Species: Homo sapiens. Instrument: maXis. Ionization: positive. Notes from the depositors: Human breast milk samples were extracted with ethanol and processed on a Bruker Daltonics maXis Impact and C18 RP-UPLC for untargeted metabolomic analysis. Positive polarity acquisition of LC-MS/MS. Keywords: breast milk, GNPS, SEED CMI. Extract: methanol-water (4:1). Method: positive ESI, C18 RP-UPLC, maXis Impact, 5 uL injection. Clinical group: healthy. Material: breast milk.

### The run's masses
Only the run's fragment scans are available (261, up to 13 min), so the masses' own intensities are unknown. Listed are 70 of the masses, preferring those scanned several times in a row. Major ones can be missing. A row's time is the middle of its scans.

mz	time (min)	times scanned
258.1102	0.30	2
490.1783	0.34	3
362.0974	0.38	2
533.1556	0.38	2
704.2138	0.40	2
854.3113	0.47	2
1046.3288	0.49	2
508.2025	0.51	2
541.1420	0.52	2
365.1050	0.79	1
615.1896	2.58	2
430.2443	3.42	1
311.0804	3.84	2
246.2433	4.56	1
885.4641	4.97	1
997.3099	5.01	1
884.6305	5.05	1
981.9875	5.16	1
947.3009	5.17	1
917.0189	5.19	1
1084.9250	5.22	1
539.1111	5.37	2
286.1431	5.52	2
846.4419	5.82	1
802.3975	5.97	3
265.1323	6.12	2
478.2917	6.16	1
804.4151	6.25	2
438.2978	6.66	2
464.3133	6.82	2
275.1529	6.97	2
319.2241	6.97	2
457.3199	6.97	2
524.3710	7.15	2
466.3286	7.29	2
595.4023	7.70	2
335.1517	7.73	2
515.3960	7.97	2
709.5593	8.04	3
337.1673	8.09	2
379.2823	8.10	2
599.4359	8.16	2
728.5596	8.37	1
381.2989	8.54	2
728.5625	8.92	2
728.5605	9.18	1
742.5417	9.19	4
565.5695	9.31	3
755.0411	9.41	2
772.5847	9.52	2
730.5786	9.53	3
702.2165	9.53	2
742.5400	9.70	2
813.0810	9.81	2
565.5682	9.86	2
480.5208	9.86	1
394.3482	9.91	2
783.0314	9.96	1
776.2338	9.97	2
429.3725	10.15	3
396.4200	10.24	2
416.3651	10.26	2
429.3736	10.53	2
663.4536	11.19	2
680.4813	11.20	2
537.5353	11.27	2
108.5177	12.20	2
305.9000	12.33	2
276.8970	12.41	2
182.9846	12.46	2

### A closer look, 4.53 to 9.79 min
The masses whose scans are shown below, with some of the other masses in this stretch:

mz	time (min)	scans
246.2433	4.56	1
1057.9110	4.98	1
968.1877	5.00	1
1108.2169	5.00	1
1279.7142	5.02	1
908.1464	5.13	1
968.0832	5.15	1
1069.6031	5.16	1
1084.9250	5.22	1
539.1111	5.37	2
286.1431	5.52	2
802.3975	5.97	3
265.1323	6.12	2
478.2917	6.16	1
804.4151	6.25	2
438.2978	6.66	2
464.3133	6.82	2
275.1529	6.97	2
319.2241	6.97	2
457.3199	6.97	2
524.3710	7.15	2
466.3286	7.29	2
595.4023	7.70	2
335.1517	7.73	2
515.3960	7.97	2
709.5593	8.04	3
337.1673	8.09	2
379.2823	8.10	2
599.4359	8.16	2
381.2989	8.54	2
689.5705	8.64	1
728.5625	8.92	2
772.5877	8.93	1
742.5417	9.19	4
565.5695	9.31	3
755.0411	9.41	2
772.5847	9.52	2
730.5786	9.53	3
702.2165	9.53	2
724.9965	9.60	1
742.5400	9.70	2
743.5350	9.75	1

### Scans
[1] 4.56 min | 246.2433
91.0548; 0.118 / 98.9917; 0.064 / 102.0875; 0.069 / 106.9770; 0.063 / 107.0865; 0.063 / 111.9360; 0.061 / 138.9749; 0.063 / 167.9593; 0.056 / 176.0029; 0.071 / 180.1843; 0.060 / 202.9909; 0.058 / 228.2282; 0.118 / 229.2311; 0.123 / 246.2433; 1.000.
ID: Ion formula C14H32NO2+; adduct and structure open. This scan alone may not settle the call.

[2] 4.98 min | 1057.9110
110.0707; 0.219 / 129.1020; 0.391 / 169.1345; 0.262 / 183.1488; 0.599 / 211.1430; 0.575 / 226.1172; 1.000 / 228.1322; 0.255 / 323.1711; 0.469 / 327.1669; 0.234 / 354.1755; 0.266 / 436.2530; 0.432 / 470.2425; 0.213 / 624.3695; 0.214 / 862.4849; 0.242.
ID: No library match. Formula: undetermined. Low-mass fragments fit 129.1020 C6H13N2O+, 110.0707 C5H8N3+. Possible markers: 110.0707 (histidine immonium).

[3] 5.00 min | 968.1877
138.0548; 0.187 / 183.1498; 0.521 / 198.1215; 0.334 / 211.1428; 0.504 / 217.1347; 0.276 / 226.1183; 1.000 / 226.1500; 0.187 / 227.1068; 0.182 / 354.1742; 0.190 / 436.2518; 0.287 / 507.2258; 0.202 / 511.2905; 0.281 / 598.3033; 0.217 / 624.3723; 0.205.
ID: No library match. Formula: undetermined. Low-mass fragments fit 138.0548 C7H8NO2+.

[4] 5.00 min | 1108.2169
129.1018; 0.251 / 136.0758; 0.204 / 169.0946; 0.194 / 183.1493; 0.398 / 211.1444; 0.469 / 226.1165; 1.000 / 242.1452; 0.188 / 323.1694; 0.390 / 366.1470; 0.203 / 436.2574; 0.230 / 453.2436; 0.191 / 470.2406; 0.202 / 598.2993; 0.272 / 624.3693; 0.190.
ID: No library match. Formula: undetermined. Low-mass fragments fit 136.0758 C8H10NO+. Possible markers: 136.0758 (tyrosine immonium).

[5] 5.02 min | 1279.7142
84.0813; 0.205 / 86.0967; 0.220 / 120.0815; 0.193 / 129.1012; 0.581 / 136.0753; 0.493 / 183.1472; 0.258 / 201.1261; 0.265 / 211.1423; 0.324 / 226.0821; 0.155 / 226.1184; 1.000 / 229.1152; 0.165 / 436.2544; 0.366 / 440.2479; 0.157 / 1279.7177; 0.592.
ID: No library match. Formula: undetermined. Low-mass fragments fit 86.0967 C5H12N+, 84.0813 C5H10N+. Possible markers: 86.0967 (leucine or isoleucine immonium), 84.0813 (lysine or pipecolate immonium).

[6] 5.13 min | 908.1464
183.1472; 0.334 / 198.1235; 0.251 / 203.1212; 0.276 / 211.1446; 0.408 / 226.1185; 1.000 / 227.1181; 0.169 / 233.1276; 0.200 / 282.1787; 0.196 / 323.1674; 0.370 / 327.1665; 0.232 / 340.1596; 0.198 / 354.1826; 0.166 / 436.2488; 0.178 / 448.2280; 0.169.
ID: Ion formula probably C29H42N7NaO17P3S+. (p = 0.58).
Structure candidates for C29H42N7O17P3S [M+Na]+, most likely first:
  Phenylacetyl-CoA, CC(C)(COP(=O)(O)OP(=O)(O)OCC1OC(n2cnc3c(N)ncnc32)C(O)C1OP(=O)(O)O)C(O)C(=O)NCCC(=O)NCCSC(=O)Cc1ccccc1, p=0.47
  something else, p=0.53
Assigned peaks:
  198.1235 C9H16N3O2+

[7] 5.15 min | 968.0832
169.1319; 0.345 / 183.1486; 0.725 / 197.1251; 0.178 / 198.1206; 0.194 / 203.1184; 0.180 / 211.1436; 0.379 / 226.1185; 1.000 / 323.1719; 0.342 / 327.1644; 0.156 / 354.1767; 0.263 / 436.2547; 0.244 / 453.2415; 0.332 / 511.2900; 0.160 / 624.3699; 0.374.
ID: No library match. Formula: undetermined.

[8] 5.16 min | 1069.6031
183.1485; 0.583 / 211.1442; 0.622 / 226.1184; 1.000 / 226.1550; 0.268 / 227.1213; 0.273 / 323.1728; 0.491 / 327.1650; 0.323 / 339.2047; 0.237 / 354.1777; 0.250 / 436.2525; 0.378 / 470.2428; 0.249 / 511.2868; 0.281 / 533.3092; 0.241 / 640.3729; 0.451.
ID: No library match. Formula: undetermined.

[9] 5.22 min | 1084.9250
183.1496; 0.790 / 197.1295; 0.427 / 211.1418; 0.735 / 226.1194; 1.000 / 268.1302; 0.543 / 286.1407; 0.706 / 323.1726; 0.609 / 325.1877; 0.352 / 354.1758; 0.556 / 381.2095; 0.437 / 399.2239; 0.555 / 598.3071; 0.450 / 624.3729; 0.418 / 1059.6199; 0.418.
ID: Ion formula probably C71H122NO6+. Much of the strong signal is not assigned to this ion.

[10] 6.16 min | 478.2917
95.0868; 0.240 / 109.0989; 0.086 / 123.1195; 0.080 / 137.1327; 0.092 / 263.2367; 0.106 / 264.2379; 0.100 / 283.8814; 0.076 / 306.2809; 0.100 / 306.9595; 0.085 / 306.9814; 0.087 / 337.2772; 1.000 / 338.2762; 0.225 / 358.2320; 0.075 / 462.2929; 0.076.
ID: Ion formula C23H45NO7P+; adduct and structure open.

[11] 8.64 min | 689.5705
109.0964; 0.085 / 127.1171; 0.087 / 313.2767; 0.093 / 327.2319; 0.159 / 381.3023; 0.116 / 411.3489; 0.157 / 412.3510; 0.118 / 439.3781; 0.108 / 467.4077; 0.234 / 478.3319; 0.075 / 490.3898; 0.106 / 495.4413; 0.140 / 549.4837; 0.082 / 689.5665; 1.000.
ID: Ion formula probably C41H78NaO6+.

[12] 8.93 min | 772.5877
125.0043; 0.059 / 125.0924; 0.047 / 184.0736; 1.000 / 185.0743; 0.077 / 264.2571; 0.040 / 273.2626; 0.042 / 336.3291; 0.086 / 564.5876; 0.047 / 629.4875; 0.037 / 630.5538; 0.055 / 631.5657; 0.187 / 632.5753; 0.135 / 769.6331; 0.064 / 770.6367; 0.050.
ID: Ion formula C43H83NO8P+; adduct and structure open. (p = 0.94). Class: Glycerophospholipids. This scan alone may not settle the call.
Assigned peaks:
  632.5753 C37H79NO4P+ loss of C6H4O4
  631.5657 C41H75O4+ loss of C2H8NO4P
  630.5538 C37H77NO4P+ loss of C6H6O4
  184.0736 C5H15NO4P+

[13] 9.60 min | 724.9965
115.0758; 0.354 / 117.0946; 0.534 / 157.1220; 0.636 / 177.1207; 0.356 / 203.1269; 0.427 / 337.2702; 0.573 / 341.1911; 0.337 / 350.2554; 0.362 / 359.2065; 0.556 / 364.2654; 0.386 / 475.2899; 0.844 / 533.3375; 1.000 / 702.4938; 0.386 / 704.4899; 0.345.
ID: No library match. Formula: undetermined. Low-mass fragments fit 157.1220 C9H17O2+, 115.0758 C6H11O2+.

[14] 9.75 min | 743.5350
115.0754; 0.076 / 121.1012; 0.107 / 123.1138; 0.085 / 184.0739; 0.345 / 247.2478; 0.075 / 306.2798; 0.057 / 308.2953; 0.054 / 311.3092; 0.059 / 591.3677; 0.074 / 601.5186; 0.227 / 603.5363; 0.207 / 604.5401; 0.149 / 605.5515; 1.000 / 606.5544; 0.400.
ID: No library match. Formula: undetermined. Low-mass fragments fit 121.1012 C9H13+, 115.0754 C6H11O2+.

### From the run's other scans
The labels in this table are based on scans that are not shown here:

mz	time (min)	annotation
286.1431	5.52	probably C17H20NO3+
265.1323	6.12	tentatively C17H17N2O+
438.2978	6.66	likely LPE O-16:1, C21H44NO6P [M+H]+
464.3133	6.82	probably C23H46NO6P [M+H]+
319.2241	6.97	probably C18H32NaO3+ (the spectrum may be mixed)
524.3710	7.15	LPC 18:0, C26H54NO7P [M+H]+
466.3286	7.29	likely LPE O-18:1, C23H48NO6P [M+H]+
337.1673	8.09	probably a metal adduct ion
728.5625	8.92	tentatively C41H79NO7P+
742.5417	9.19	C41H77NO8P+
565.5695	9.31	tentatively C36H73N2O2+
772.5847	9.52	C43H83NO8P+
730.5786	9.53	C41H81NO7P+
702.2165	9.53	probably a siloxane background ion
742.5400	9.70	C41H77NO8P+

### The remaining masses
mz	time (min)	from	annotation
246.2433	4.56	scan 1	probably C14H32NO2+
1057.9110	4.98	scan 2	unknown
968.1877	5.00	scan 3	unknown
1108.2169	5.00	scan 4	unknown
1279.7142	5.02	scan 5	unknown
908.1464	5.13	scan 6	tentatively C29H42N7NaO17P3S+
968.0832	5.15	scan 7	unknown
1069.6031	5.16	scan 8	unknown
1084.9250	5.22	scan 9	tentatively C71H122NO6+ (the spectrum may be mixed)
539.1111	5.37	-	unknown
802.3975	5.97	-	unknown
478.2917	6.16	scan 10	probably C23H45NO7P+
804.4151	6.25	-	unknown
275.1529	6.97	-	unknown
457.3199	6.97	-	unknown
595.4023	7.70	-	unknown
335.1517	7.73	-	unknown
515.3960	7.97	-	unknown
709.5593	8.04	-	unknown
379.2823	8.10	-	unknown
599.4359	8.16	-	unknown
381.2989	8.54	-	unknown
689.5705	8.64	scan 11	tentatively C41H78NaO6+
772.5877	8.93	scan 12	probably C43H83NO8P+
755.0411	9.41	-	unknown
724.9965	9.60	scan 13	unknown
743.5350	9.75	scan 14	unknown